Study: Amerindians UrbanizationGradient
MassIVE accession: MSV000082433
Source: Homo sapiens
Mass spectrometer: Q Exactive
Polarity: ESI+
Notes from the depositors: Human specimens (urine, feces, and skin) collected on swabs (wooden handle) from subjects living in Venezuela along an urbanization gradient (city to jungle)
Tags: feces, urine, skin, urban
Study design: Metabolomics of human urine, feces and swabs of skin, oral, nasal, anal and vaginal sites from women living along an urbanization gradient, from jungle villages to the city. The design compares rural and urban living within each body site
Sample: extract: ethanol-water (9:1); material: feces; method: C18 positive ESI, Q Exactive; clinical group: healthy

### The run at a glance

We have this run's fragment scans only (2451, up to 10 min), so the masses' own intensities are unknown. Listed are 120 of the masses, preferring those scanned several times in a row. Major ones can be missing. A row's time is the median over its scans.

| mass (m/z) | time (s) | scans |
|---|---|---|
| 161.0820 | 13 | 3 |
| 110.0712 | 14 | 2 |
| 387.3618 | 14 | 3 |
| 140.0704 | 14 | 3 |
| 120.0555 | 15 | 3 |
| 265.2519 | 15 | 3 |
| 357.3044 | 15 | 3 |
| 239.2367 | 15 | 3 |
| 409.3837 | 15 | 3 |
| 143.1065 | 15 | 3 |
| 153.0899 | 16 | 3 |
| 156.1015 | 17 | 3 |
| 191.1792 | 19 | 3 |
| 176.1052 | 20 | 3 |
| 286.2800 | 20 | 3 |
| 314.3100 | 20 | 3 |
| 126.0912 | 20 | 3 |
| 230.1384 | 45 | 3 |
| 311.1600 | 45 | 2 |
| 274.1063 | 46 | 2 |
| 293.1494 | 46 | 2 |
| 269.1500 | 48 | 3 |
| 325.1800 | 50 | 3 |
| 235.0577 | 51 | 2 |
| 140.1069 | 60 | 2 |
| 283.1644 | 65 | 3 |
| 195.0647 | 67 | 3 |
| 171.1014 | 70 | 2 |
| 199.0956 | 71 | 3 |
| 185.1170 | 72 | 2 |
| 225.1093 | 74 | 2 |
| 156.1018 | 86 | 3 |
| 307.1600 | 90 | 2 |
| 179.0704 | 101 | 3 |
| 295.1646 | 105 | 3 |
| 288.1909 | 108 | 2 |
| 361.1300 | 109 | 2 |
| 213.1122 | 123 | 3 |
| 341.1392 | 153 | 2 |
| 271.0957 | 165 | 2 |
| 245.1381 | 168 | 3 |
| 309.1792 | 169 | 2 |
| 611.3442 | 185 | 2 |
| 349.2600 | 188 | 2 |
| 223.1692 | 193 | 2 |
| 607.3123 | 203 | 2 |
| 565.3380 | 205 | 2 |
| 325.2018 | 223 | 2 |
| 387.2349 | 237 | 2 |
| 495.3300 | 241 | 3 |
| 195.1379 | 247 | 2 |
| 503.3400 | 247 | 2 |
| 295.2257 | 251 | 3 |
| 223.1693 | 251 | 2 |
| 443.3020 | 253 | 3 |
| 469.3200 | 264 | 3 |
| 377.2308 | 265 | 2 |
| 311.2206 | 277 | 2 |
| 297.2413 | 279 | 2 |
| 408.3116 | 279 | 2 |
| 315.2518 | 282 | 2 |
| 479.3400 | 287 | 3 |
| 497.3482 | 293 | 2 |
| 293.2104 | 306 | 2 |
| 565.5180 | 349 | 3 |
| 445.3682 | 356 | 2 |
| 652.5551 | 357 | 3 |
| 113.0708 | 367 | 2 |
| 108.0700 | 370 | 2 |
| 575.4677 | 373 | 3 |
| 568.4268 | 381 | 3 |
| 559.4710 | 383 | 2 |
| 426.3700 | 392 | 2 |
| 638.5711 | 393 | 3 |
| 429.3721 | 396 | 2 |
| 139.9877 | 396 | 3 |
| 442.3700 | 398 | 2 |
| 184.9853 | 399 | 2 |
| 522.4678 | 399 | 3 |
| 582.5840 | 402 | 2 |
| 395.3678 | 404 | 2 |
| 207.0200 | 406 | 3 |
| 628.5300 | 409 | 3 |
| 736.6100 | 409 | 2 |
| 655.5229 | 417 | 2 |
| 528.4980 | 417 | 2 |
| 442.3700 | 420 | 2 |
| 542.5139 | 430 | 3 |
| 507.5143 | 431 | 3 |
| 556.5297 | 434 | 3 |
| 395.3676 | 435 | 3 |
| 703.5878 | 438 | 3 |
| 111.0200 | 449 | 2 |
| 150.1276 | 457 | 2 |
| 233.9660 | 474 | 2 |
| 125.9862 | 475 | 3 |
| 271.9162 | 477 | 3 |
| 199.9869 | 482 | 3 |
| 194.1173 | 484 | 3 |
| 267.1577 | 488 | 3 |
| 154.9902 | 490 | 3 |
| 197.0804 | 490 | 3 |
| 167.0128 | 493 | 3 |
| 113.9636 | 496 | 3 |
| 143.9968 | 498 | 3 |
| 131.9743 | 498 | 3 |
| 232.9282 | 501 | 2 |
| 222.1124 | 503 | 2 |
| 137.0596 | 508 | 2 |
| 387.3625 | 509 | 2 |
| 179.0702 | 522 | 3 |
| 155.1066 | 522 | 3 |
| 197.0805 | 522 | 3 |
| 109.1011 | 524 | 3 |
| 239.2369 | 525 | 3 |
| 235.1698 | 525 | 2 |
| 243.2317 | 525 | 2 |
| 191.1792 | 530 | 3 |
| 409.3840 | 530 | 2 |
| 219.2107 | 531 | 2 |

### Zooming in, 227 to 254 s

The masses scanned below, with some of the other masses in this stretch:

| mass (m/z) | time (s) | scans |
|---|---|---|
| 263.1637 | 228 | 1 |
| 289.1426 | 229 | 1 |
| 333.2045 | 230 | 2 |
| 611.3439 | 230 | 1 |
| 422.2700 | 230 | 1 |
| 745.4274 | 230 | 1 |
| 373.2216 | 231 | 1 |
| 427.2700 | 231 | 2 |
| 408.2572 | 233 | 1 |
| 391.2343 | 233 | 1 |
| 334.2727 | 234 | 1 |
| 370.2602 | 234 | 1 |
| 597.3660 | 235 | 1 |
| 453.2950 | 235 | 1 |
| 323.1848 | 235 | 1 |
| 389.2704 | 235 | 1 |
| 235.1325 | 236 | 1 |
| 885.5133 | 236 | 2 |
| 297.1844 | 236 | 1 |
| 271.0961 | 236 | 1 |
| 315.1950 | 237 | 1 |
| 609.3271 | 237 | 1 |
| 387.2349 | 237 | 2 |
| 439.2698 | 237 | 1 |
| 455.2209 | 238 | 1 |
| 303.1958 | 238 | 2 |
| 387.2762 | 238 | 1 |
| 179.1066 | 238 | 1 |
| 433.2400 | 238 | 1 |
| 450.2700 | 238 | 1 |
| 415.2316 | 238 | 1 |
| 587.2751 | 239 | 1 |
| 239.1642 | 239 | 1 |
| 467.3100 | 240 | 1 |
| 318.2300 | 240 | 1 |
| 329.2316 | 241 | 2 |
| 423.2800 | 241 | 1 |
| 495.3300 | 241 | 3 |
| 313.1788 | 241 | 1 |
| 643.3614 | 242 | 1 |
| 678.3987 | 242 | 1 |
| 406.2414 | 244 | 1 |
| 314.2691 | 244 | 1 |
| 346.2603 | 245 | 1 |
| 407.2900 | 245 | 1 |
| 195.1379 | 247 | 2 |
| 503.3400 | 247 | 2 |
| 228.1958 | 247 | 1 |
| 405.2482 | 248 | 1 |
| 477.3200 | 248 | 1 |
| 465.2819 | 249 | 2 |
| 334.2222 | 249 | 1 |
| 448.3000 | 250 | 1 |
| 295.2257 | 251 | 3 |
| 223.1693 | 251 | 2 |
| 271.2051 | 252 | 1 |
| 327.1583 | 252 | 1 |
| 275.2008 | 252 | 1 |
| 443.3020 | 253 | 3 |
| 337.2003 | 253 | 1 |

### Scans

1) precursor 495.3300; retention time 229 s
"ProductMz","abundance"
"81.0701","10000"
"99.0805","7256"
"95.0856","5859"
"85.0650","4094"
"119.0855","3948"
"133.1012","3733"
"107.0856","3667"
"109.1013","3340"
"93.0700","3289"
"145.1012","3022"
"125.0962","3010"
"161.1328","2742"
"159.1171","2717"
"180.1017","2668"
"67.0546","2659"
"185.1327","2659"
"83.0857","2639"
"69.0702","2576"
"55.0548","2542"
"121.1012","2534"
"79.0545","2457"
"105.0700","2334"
Composition C28H47O7+; not identified further. Estimated probability 0.99.
Chance of each structure for C28H46O7 [M+H]+: Pladienolide A, CCC(O)C(C)C1OC1CC(C)C=CC=C(C)C1OC(=O)CC(O)CCC(C)(O)C(O)C=CC1C: 10% | CCC(O)C(C)C1OC1CC(C)C=CC=CC1OC(=O)C(C)C(O)CCC(C)(O)C(O)C=CC1C: 7% | CCC(O)C(C)C1OC1CC(C)(O)C=CC=C(C)C1OC(=O)CC(O)CCC(C)(O)CC=CC1C: 4% | CCC(O)C(C)C1OC1CC(C)C=CC=C(C)C1OC(=O)CC(O)CCC(C)(O)CCC(=O)C1C: 3% | other: 76%
Peak assignments: m/z 55.0548 C4H7+ | m/z 67.0546 C5H7+ | m/z 69.0702 C5H9+ | m/z 79.0545 C6H7+ | m/z 81.0701 C6H9+ | m/z 83.0857 C6H11+ | m/z 85.0650 C5H9O+ | m/z 93.0700 C7H9+ | m/z 95.0856 C7H11+ | m/z 99.0805 C6H11O+ | m/z 105.0700 C8H9+ | m/z 107.0856 C8H11+ | m/z 109.1013 C8H13+ | m/z 119.0855 C9H11+ | m/z 125.0962 C8H13O+ | m/z 145.1012 C11H13+ | m/z 159.1171 C12H15+ | m/z 161.1328 C12H17+ | m/z 185.1327 C14H17+

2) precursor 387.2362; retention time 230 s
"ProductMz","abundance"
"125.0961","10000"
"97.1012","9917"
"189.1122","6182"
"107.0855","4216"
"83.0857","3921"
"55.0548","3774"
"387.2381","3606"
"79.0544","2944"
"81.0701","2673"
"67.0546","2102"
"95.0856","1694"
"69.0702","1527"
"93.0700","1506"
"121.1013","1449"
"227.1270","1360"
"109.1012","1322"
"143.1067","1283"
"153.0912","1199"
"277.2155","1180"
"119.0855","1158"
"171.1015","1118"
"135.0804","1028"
Composition C20H35O7+; not identified further. Estimated probability 1.00.
Peak assignments: m/z 55.0548 C4H7+ | m/z 67.0546 C5H7+ | m/z 69.0702 C5H9+ | m/z 79.0544 C6H7+ | m/z 81.0701 C6H9+ | m/z 83.0857 C6H11+ | m/z 93.0700 C7H9+ | m/z 95.0856 C7H11+ | m/z 97.1012 C7H13+ | m/z 107.0855 C8H11+ | m/z 109.1012 C8H13+ | m/z 119.0855 C9H11+ | m/z 125.0961 C8H13O+ | m/z 135.0804 C9H11O+ | m/z 143.1067 C8H15O2+ | m/z 153.0912 C9H13O2+ | m/z 171.1015 C9H15O3+ | m/z 189.1122 C9H17O4+ | m/z 227.1270 C12H19O4+ | m/z 277.2155 C18H29O2+ | m/z 387.2381 precursor

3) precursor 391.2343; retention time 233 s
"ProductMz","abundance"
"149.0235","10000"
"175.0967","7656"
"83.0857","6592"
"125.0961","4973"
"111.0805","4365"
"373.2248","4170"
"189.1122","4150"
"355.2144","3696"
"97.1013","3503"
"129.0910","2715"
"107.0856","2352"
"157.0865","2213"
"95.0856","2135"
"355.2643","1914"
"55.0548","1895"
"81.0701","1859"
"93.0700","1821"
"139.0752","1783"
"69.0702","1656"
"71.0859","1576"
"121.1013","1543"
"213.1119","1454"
Ion formula probably C19H35O8+.
Peak assignments: m/z 55.0548 C4H7+ | m/z 69.0702 C5H9+ | m/z 71.0859 C5H11+ | m/z 81.0701 C6H9+ | m/z 83.0857 C6H11+ | m/z 93.0700 C7H9+ | m/z 95.0856 C7H11+ | m/z 97.1013 C7H13+ | m/z 107.0856 C8H11+ | m/z 111.0805 C7H11O+ | m/z 125.0961 C8H13O+ | m/z 129.0910 C7H13O2+ | m/z 139.0752 C8H11O2+ | m/z 149.0235 C8H5O3+ | m/z 157.0865 C8H13O3+ | m/z 175.0967 C8H15O4+ | m/z 189.1122 C9H17O4+ | m/z 213.1119 C11H17O4+ | m/z 373.2248 C19H33O7+

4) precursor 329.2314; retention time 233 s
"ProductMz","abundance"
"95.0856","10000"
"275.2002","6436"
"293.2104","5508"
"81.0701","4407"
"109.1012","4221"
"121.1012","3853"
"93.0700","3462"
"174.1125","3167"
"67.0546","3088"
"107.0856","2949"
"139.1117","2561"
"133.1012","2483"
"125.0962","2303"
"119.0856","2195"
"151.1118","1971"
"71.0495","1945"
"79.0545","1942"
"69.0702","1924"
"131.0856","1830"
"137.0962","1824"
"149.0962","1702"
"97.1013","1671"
Composition C18H33O5+; not identified further. Estimated probability 1.00.
Peak assignments: m/z 67.0546 C5H7+ | m/z 69.0702 C5H9+ | m/z 71.0495 C4H7O+ | m/z 79.0545 C6H7+ | m/z 81.0701 C6H9+ | m/z 93.0700 C7H9+ | m/z 95.0856 C7H11+ | m/z 97.1013 C7H13+ | m/z 107.0856 C8H11+ | m/z 109.1012 C8H13+ | m/z 119.0856 C9H11+ | m/z 125.0962 C8H13O+ | m/z 131.0856 C10H11+ | m/z 137.0962 C9H13O+ | m/z 139.1117 C9H15O+ | m/z 149.0962 C10H13O+ | m/z 151.1118 C10H15O+ | m/z 275.2002 C18H27O2+ | m/z 293.2104 C18H29O3+

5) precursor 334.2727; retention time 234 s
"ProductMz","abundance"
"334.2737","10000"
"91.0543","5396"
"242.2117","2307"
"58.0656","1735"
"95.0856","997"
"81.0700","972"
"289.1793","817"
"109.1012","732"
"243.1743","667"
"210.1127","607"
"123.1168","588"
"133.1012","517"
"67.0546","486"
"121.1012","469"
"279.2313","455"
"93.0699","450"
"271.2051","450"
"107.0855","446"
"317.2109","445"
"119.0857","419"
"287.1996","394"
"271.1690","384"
Likely formula C21H36NO2 ([M]+, ion C21H36NO2+). Estimated probability 0.89.
Chance of each structure for C21H36NO2 [M]+: C[N+](C)(CCCCCCCCCCCC(=O)O)Cc1ccccc1 (in silico): 22% | other: 78%
Peak assignments: m/z 58.0656 C3H8N+ | m/z 67.0546 C5H7+ | m/z 81.0700 C6H9+ | m/z 91.0543 C7H7+ | m/z 93.0699 C7H9+ | m/z 95.0856 C7H11+ | m/z 107.0855 C8H11+ | m/z 109.1012 C8H13+ | m/z 119.0857 C9H11+ | m/z 123.1168 C9H15+ | m/z 242.2117 C14H28NO2+ | m/z 271.2051 C19H27O+ | m/z 279.2313 C18H31O2+ | m/z 334.2737 precursor

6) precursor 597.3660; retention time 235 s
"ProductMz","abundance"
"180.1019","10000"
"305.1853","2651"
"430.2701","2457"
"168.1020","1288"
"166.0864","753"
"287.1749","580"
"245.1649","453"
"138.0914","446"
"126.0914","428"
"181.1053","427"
[M+H]+ of C33H48N4O6; best candidate, uncertain: Stercobilinogen, CCC1C(=O)NC(Cc2[nH]c(Cc3[nH]c(CC4NC(=O)C(C)C4CC)c(C)c3CCC(=O)O)c(CCC(=O)O)c2C)C1C. Estimated probability 0.60.
Chance of each structure for C33H48N4O6 [M+H]+: Stercobilinogen, CCC1C(=O)NC(Cc2[nH]c(Cc3[nH]c(CC4NC(=O)C(C)C4CC)c(C)c3CCC(=O)O)c(CCC(=O)O)c2C)C1C: 60% | other: 40%
Peak assignments: m/z 126.0914 C7H12NO+ | m/z 138.0914 C8H12NO+ | m/z 166.0864 C9H12NO2+ | m/z 168.1020 C9H14NO2+ | m/z 180.1019 C10H14NO2+ | m/z 245.1649 C15H21N2O+ | m/z 287.1749 C17H23N2O2+ | m/z 305.1853 C17H25N2O3+ | m/z 430.2701 C24H36N3O4+

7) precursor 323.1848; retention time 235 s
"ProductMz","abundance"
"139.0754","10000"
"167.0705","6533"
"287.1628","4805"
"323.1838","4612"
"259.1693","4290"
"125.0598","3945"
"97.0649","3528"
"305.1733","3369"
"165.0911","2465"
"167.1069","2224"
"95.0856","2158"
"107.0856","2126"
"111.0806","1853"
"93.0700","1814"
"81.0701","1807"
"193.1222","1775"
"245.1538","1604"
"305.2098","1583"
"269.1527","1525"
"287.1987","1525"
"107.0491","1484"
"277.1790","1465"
Composition C18H27O5+; not identified further. This scan alone may not settle the call. Estimated probability 0.91.
Peak assignments: m/z 81.0701 C6H9+ | m/z 93.0700 C7H9+ | m/z 95.0856 C7H11+ | m/z 97.0649 C6H9O+ | m/z 107.0491 C7H7O+ | m/z 107.0856 C8H11+ | m/z 111.0806 C7H11O+ | m/z 125.0598 C7H9O2+ | m/z 139.0754 C8H11O2+ | m/z 165.0911 C10H13O2+ | m/z 167.0705 C9H11O3+ | m/z 167.1069 C10H15O2+ | m/z 193.1222 C12H17O2+ | m/z 245.1538 C16H21O2+ | m/z 259.1693 C17H23O2+ | m/z 269.1527 C18H21O2+ | m/z 277.1790 C17H25O3+ | m/z 287.1628 C18H23O3+ | m/z 305.1733 C18H25O4+ | m/z 323.1838 precursor

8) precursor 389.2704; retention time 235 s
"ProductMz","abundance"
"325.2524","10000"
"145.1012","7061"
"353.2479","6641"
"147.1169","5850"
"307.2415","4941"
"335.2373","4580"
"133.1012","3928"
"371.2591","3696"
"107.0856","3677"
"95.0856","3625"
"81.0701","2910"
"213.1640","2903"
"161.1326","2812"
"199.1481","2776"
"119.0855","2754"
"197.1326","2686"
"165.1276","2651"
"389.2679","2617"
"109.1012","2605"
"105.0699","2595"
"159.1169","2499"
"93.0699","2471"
Composition C24H37O4+; not identified further. This scan alone may not settle the call. Estimated probability 0.93.
Peak assignments: m/z 81.0701 C6H9+ | m/z 93.0699 C7H9+ | m/z 95.0856 C7H11+ | m/z 105.0699 C8H9+ | m/z 107.0856 C8H11+ | m/z 109.1012 C8H13+ | m/z 119.0855 C9H11+ | m/z 145.1012 C11H13+ | m/z 147.1169 C11H15+ | m/z 159.1169 C12H15+ | m/z 161.1326 C12H17+ | m/z 165.1276 C11H17O+ | m/z 197.1326 C15H17+ | m/z 199.1481 C15H19+ | m/z 213.1640 C16H21+ | m/z 307.2415 C23H31+ | m/z 325.2524 C23H33O+ | m/z 335.2373 C24H31O+ | m/z 353.2479 C24H33O2+ | m/z 371.2591 C24H35O3+ | m/z 389.2679 precursor

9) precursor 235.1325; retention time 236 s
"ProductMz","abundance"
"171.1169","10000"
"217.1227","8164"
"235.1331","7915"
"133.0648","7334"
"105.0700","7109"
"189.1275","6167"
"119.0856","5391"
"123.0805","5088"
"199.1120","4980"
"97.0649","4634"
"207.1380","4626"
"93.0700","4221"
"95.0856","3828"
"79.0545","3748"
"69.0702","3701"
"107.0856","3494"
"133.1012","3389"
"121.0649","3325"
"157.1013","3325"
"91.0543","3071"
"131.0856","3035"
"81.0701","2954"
Composition C14H19O3+; not identified further. Estimated probability 1.00.
Peak assignments: m/z 69.0702 C5H9+ | m/z 79.0545 C6H7+ | m/z 81.0701 C6H9+ | m/z 91.0543 C7H7+ | m/z 93.0700 C7H9+ | m/z 95.0856 C7H11+ | m/z 97.0649 C6H9O+ | m/z 105.0700 C8H9+ | m/z 107.0856 C8H11+ | m/z 119.0856 C9H11+ | m/z 121.0649 C8H9O+ | m/z 123.0805 C8H11O+ | m/z 131.0856 C10H11+ | m/z 133.0648 C9H9O+ | m/z 157.1013 C12H13+ | m/z 171.1169 C13H15+ | m/z 189.1275 C13H17O+ | m/z 199.1120 C14H15O+ | m/z 207.1380 C13H19O2+ | m/z 217.1227 C14H17O2+ | m/z 235.1331 precursor

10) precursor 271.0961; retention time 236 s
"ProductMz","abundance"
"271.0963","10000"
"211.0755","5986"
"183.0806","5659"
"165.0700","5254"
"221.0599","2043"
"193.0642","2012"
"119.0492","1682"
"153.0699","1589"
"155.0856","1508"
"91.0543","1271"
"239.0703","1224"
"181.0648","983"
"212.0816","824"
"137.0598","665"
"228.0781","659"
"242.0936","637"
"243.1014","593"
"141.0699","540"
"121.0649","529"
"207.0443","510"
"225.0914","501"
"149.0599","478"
Composition C16H15O4+; not identified further. Estimated probability 1.00.
Peak assignments: m/z 91.0543 C7H7+ | m/z 119.0492 C8H7O+ | m/z 121.0649 C8H9O+ | m/z 137.0598 C8H9O2+ | m/z 141.0699 C11H9+ | m/z 149.0599 C9H9O2+ | m/z 153.0699 C12H9+ | m/z 155.0856 C12H11+ | m/z 165.0700 C13H9+ | m/z 181.0648 C13H9O+ | m/z 183.0806 C13H11O+ | m/z 193.0642 C14H9O+ | m/z 211.0755 C14H11O2+ | m/z 221.0599 C15H9O2+ | m/z 225.0914 C15H13O2+ | m/z 228.0781 C14H12O3+• | m/z 239.0703 C15H11O3+ | m/z 242.0936 C15H14O3+• | m/z 243.1014 C15H15O3+ | m/z 271.0963 precursor

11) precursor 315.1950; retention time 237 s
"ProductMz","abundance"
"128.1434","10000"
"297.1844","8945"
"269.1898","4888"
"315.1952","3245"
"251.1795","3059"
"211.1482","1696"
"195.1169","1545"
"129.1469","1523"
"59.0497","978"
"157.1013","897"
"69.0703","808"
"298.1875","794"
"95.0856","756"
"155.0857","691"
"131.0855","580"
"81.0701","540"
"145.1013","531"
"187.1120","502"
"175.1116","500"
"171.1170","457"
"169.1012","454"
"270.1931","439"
Likely formula C20H26O3 ([M+H]+, ion C20H27O3+). Estimated probability 0.79.
Chance of each structure: CC(C)(O)c1ccc2c(c1)C(O)CC1C(C)(C(=O)O)CCCC21C as [M+H-H2O]+: 12% | 15-Hydroxy-6-en-dehydroabietic acid, CC(C)(O)c1ccc2c(c1)C=CC1C(C)(C(=O)O)CCCC21C as [M+H]+: 5% | other: 83%
Peak assignments: m/z 59.0497 C3H7O+ | m/z 69.0703 C5H9+ | m/z 81.0701 C6H9+ | m/z 95.0856 C7H11+ | m/z 131.0855 C10H11+ | m/z 145.1013 C11H13+ | m/z 155.0857 C12H11+ | m/z 157.1013 C12H13+ | m/z 169.1012 C13H13+ | m/z 171.1170 C13H15+ | m/z 175.1116 C12H15O+ | m/z 187.1120 C13H15O+ | m/z 195.1169 C15H15+ | m/z 211.1482 C16H19+ | m/z 251.1795 C19H23+ | m/z 269.1898 C19H25O+ | m/z 297.1844 C20H25O2+ | m/z 315.1952 precursor

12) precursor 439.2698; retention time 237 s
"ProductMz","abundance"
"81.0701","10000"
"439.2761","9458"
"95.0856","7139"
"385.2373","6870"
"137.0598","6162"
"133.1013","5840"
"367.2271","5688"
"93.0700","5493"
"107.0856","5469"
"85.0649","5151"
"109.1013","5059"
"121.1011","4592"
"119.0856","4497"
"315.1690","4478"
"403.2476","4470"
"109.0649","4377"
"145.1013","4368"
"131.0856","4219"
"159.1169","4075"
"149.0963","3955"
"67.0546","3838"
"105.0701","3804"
Neutral losses: 2 H2O to 403.2476, 3 H2O to 385.2373. Fragments with one fitting formula: 159.1169 C12H15+, 145.1013 C11H13+, 131.0856 C10H11+, 119.0856 C9H11+, 109.1013 C8H13+, 107.0856 C8H11+, 105.0701 C8H9+, 95.0856 C7H11+, 93.0700 C7H9+, 81.0701 C6H9+, 67.0546 C5H7+. Formula candidates: C25H35N4O3+ 0.18.

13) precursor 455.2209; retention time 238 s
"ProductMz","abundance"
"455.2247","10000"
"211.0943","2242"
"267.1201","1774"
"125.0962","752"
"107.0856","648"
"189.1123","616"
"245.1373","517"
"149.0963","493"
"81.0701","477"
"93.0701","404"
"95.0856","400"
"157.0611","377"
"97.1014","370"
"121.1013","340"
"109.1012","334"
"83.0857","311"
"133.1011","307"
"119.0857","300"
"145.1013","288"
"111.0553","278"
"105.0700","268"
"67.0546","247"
Ion formula probably C21H36NaO9+.
Peak assignments: m/z 67.0546 C5H7+ | m/z 81.0701 C6H9+ | m/z 83.0857 C6H11+ | m/z 93.0701 C7H9+ | m/z 95.0856 C7H11+ | m/z 97.1014 C7H13+ | m/z 105.0700 C8H9+ | m/z 107.0856 C8H11+ | m/z 109.1012 C8H13+ | m/z 119.0857 C9H11+ | m/z 125.0962 C8H13O+ | m/z 145.1013 C11H13+ | m/z 149.0963 C10H13O+ | m/z 189.1123 C9H17O4+ | m/z 211.0943 C9H16NaO4+ | m/z 267.1201 C12H20NaO5+ | m/z 455.2247 precursor

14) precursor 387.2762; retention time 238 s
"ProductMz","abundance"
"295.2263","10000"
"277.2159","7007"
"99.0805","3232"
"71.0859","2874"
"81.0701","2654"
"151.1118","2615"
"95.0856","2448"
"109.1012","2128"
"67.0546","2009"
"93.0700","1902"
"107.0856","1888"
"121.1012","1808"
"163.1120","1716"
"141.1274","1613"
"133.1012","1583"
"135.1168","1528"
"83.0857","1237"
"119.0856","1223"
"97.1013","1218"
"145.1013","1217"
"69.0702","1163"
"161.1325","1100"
Fragments with one fitting formula: 161.1325 C12H17+, 145.1013 C11H13+, 119.0856 C9H11+, 109.1012 C8H13+, 107.0856 C8H11+, 97.1013 C7H13+, 95.0856 C7H11+, 93.0700 C7H9+, 83.0857 C6H11+, 81.0701 C6H9+, 71.0859 C5H11+, 69.0702 C5H9+, 67.0546 C5H7+. Formula candidates: C21H39O6+ 0.27. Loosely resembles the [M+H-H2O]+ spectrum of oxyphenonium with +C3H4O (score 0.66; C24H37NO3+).

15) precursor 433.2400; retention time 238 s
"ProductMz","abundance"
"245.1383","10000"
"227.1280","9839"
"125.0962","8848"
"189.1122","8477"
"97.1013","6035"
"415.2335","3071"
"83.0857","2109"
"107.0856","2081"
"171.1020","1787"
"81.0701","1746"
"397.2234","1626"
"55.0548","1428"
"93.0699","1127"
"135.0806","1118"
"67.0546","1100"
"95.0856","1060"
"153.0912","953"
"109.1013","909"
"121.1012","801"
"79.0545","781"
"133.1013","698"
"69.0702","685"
Ion formula probably C21H37O9+.
Peak assignments: m/z 55.0548 C4H7+ | m/z 67.0546 C5H7+ | m/z 69.0702 C5H9+ | m/z 79.0545 C6H7+ | m/z 81.0701 C6H9+ | m/z 83.0857 C6H11+ | m/z 93.0699 C7H9+ | m/z 95.0856 C7H11+ | m/z 97.1013 C7H13+ | m/z 107.0856 C8H11+ | m/z 109.1013 C8H13+ | m/z 125.0962 C8H13O+ | m/z 135.0806 C9H11O+ | m/z 153.0912 C9H13O2+ | m/z 171.1020 C9H15O3+ | m/z 189.1122 C9H17O4+ | m/z 227.1280 C12H19O4+ | m/z 245.1383 C12H21O5+ | m/z 397.2234 C21H33O7+ | m/z 415.2335 C21H35O8+

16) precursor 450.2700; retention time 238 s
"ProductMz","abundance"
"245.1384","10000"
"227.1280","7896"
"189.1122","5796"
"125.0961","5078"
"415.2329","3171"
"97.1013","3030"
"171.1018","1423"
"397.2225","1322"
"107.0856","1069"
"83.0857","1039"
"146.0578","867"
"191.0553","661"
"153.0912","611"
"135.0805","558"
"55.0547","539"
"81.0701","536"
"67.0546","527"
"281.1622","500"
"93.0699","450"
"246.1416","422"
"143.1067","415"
Ion formula probably C21H40NO9+.
Peak assignments: m/z 55.0547 C4H7+ | m/z 67.0546 C5H7+ | m/z 81.0701 C6H9+ | m/z 83.0857 C6H11+ | m/z 93.0699 C7H9+ | m/z 97.1013 C7H13+ | m/z 107.0856 C8H11+ | m/z 125.0961 C8H13O+ | m/z 135.0805 C9H11O+ | m/z 143.1067 C8H15O2+ | m/z 153.0912 C9H13O2+ | m/z 171.1018 C9H15O3+ | m/z 189.1122 C9H17O4+ | m/z 191.0553 C7H11O6+ | m/z 227.1280 C12H19O4+ | m/z 245.1384 C12H21O5+ | m/z 397.2225 C21H33O7+ | m/z 415.2329 C21H35O8+

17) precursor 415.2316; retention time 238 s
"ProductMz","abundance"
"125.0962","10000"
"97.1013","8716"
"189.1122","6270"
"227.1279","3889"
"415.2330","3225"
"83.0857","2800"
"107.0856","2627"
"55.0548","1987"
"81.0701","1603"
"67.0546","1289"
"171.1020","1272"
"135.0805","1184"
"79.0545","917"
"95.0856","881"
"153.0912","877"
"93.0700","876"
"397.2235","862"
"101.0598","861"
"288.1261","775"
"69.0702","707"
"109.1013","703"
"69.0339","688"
Composition C21H35O8+; not identified further. Estimated probability 0.94.
Peak assignments: m/z 55.0548 C4H7+ | m/z 67.0546 C5H7+ | m/z 69.0339 C4H5O+ | m/z 69.0702 C5H9+ | m/z 79.0545 C6H7+ | m/z 81.0701 C6H9+ | m/z 83.0857 C6H11+ | m/z 93.0700 C7H9+ | m/z 95.0856 C7H11+ | m/z 97.1013 C7H13+ | m/z 101.0598 C5H9O2+ | m/z 107.0856 C8H11+ | m/z 109.1013 C8H13+ | m/z 125.0962 C8H13O+ | m/z 135.0805 C9H11O+ | m/z 153.0912 C9H13O2+ | m/z 171.1020 C9H15O3+ | m/z 189.1122 C9H17O4+ | m/z 227.1279 C12H19O4+ | m/z 397.2235 C21H33O7+ | m/z 415.2330 precursor

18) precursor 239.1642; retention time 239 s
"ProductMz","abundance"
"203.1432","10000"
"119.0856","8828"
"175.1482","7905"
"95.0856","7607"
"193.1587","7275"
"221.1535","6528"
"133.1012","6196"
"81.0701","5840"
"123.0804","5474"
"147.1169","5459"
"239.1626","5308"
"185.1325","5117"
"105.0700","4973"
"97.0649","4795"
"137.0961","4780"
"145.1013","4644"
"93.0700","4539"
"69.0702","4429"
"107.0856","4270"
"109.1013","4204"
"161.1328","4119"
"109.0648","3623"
Composition C14H23O3+; not identified further. Estimated probability 1.00.
Peak assignments: m/z 69.0702 C5H9+ | m/z 81.0701 C6H9+ | m/z 93.0700 C7H9+ | m/z 95.0856 C7H11+ | m/z 97.0649 C6H9O+ | m/z 105.0700 C8H9+ | m/z 107.0856 C8H11+ | m/z 109.0648 C7H9O+ | m/z 109.1013 C8H13+ | m/z 119.0856 C9H11+ | m/z 123.0804 C8H11O+ | m/z 137.0961 C9H13O+ | m/z 145.1013 C11H13+ | m/z 147.1169 C11H15+ | m/z 161.1328 C12H17+ | m/z 175.1482 C13H19+ | m/z 185.1325 C14H17+ | m/z 193.1587 C13H21O+ | m/z 203.1432 C14H19O+ | m/z 221.1535 C14H21O2+ | m/z 239.1626 precursor

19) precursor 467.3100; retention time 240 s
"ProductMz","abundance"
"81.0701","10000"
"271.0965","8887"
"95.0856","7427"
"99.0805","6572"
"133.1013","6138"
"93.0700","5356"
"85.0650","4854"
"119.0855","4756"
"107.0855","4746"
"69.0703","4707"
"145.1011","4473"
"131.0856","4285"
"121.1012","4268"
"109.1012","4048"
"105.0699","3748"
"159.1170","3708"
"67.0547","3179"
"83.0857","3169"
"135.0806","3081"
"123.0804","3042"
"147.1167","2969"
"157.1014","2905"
Ion formula probably C23H44N2NaO6+. Another ion of the same compound would help confirm this. Estimated probability 0.54.
Peak assignments: m/z 67.0547 C5H7+ | m/z 69.0703 C5H9+ | m/z 81.0701 C6H9+ | m/z 83.0857 C6H11+ | m/z 85.0650 C5H9O+ | m/z 93.0700 C7H9+ | m/z 95.0856 C7H11+ | m/z 99.0805 C6H11O+ | m/z 105.0699 C8H9+ | m/z 107.0855 C8H11+ | m/z 109.1012 C8H13+ | m/z 119.0855 C9H11+ | m/z 123.0804 C8H11O+ | m/z 131.0856 C10H11+ | m/z 135.0806 C9H11O+ | m/z 145.1011 C11H13+ | m/z 147.1167 C11H15+ | m/z 157.1014 C12H13+ | m/z 159.1170 C12H15+

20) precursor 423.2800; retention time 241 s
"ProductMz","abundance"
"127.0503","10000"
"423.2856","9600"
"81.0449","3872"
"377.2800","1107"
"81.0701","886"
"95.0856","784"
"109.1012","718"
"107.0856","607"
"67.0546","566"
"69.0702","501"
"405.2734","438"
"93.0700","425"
Fragments with one fitting formula: 109.1012 C8H13+, 107.0856 C8H11+, 95.0856 C7H11+, 81.0701 C6H9+, 81.0449 C4H5N2+, 69.0702 C5H9+, 67.0546 C5H7+.

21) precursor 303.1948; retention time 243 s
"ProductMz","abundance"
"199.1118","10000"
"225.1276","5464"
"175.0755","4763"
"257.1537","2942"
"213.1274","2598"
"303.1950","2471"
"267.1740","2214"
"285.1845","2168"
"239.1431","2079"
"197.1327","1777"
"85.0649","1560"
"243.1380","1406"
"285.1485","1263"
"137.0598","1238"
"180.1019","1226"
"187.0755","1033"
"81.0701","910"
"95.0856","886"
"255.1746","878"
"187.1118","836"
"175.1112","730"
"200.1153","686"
Composition C19H27O3+; not identified further. Estimated probability 1.00.
Peak assignments: m/z 81.0701 C6H9+ | m/z 85.0649 C5H9O+ | m/z 95.0856 C7H11+ | m/z 137.0598 C8H9O2+ | m/z 175.0755 C11H11O2+ | m/z 175.1112 C12H15O+ | m/z 187.0755 C12H11O2+ | m/z 187.1118 C13H15O+ | m/z 197.1327 C15H17+ | m/z 199.1118 C14H15O+ | m/z 213.1274 C15H17O+ | m/z 225.1276 C16H17O+ | m/z 239.1431 C17H19O+ | m/z 243.1380 C16H19O2+ | m/z 255.1746 C18H23O+ | m/z 257.1537 C17H21O2+ | m/z 267.1740 C19H23O+ | m/z 285.1845 C19H25O2+ | m/z 303.1950 precursor

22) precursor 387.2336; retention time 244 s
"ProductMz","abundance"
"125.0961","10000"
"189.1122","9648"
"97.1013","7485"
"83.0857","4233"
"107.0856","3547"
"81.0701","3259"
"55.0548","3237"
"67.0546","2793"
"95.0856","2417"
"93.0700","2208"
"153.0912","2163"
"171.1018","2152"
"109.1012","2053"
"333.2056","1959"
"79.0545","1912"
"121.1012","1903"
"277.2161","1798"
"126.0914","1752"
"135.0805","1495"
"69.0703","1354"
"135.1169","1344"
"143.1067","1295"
Fragments with one fitting formula: 109.1012 C8H13+, 107.0856 C8H11+, 97.1013 C7H13+, 95.0856 C7H11+, 93.0700 C7H9+, 83.0857 C6H11+, 81.0701 C6H9+, 79.0545 C6H7+, 69.0703 C5H9+, 67.0546 C5H7+, 55.0548 C4H7+.

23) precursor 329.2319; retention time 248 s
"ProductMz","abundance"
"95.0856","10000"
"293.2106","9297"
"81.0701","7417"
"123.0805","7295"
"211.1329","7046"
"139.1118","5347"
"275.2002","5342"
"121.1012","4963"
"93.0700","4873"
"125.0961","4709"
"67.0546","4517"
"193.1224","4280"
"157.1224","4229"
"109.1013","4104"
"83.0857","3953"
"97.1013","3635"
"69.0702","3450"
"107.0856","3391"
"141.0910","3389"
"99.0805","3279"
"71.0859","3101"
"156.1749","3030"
Likely formula C18H32O5 ([M+H]+, ion C18H33O5+). Estimated probability 0.81.
Peak assignments: m/z 67.0546 C5H7+ | m/z 69.0702 C5H9+ | m/z 71.0859 C5H11+ | m/z 81.0701 C6H9+ | m/z 83.0857 C6H11+ | m/z 93.0700 C7H9+ | m/z 95.0856 C7H11+ | m/z 97.1013 C7H13+ | m/z 99.0805 C6H11O+ | m/z 107.0856 C8H11+ | m/z 109.1013 C8H13+ | m/z 123.0805 C8H11O+ | m/z 125.0961 C8H13O+ | m/z 139.1118 C9H15O+ | m/z 141.0910 C8H13O2+ | m/z 157.1224 C9H17O2+ | m/z 211.1329 C12H19O3+ | m/z 275.2002 C18H27O2+ | m/z 293.2106 C18H29O3+

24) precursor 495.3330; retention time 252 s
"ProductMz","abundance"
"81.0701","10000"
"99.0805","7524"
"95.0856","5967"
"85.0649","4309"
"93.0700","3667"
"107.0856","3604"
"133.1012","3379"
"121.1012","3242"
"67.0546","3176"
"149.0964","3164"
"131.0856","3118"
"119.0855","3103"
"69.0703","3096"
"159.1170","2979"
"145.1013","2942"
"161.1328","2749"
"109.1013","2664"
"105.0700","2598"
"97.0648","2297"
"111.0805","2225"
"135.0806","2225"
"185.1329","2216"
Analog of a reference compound (CC(CC(O)C(C)(O)C1CCC2(O)C3=CC(=O)C4CC(O)C(O)CC4(C)C3CCC12C)C(C)(O)CO); mass difference -15.9949, -O. That gives C28H46O7 ([M+H]+). The link is tentative.
Peak assignments: m/z 67.0546 C5H7+ | m/z 69.0703 C5H9+ | m/z 81.0701 C6H9+ | m/z 85.0649 C5H9O+ | m/z 93.0700 C7H9+ | m/z 95.0856 C7H11+ | m/z 99.0805 C6H11O+ | m/z 105.0700 C8H9+ | m/z 107.0856 C8H11+ | m/z 109.1013 C8H13+ | m/z 111.0805 C7H11O+ | m/z 119.0855 C9H11+ | m/z 131.0856 C10H11+ | m/z 135.0806 C9H11O+ | m/z 145.1013 C11H13+ | m/z 149.0964 C10H13O+ | m/z 159.1170 C12H15+

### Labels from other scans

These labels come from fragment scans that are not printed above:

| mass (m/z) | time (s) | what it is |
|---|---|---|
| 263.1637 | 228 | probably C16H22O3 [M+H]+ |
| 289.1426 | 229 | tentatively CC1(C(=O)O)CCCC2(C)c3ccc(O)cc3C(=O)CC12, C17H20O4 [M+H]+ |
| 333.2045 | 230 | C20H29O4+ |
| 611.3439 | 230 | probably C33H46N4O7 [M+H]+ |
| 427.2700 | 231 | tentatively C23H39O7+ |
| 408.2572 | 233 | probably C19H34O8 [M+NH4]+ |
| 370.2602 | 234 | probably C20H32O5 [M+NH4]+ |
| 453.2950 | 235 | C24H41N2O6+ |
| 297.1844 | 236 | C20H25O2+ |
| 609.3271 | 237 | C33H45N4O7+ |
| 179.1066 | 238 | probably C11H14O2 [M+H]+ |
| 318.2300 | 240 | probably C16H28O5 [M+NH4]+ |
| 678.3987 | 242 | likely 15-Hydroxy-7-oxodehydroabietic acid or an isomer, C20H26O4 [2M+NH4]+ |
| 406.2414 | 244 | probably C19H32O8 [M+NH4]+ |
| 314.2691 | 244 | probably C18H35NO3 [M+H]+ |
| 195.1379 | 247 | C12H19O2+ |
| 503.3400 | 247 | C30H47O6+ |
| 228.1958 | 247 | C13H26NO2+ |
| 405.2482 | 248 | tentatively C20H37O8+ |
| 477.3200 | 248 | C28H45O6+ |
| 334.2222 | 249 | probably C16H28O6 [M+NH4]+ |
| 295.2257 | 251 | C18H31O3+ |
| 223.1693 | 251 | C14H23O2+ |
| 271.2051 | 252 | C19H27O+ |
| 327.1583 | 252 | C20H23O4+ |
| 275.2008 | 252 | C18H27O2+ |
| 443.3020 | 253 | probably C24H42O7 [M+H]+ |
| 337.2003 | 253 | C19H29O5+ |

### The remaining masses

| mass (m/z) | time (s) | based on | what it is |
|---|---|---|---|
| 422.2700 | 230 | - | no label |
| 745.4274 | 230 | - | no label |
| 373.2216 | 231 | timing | probably [M+H-H2O]+ of the molecule that gives 408.2572 (C19H34O8) |
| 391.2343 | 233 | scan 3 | tentatively C19H35O8+ |
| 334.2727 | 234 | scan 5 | probably C21H36NO2 [M]+ |
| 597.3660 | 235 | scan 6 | tentatively Stercobilinogen, C33H48N4O6 [M+H]+ |
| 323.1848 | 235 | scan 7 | probably C18H27O5+ |
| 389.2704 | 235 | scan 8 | probably C24H37O4+ |
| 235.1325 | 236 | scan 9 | C14H19O3+ |
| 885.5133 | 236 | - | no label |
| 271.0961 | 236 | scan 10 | C16H15O4+ |
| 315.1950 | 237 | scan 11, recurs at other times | probably C20H26O3 [M+H]+ (perhaps background, or a peak's tail) |
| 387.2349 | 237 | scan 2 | C20H35O7+ |
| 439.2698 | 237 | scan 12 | no label |
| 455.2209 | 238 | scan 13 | tentatively C21H36NaO9+ |
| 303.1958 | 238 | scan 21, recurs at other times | C19H27O3+ (perhaps background, or a peak's tail) |
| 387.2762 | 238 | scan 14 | no label |
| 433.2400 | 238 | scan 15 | tentatively C21H37O9+ |
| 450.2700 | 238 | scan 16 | tentatively C21H40NO9+ |
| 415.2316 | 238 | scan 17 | C21H35O8+ |
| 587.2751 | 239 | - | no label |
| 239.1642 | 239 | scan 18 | C14H23O3+ |
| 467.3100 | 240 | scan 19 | tentatively C23H44N2NaO6+ |
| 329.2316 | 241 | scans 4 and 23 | probably C18H32O5 [M+H]+ |
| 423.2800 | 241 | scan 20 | no label |
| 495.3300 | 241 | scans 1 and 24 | probably C28H46O7 [M+H]+ |
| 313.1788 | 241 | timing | probably [M+H-H2O]+ of the molecule that gives 678.3987 (likely 15-Hydroxy-7-oxodehydroabietic acid or an isomer) |
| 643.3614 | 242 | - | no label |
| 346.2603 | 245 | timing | probably [M+NH4]+ of the molecule that gives 329.2316 (C18H32O5) |
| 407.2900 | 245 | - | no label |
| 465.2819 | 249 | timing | probably [M+Na]+ of the molecule that gives 443.3020 (C24H42O7) |
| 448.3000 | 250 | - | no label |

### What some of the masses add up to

- At 233 s, 2 masses probably come from one molecule, C19H34O8: 408.2572 [M+NH4]+ and 373.2216 [M+H-H2O]+.
- At 241 s, 2 masses probably come from one molecule, C18H32O5: 329.2316 [M+H]+ and 346.2603 [M+NH4]+.
- At 242 s, 2 masses probably come from one molecule, likely 15-Hydroxy-7-oxodehydroabietic acid or an isomer (C20H26O4): 678.3987 [2M+NH4]+ and 313.1788 [M+H-H2O]+.
- At 253 s, 2 masses probably come from one molecule, C24H42O7: 443.3020 [M+H]+ and 465.2819 [M+Na]+.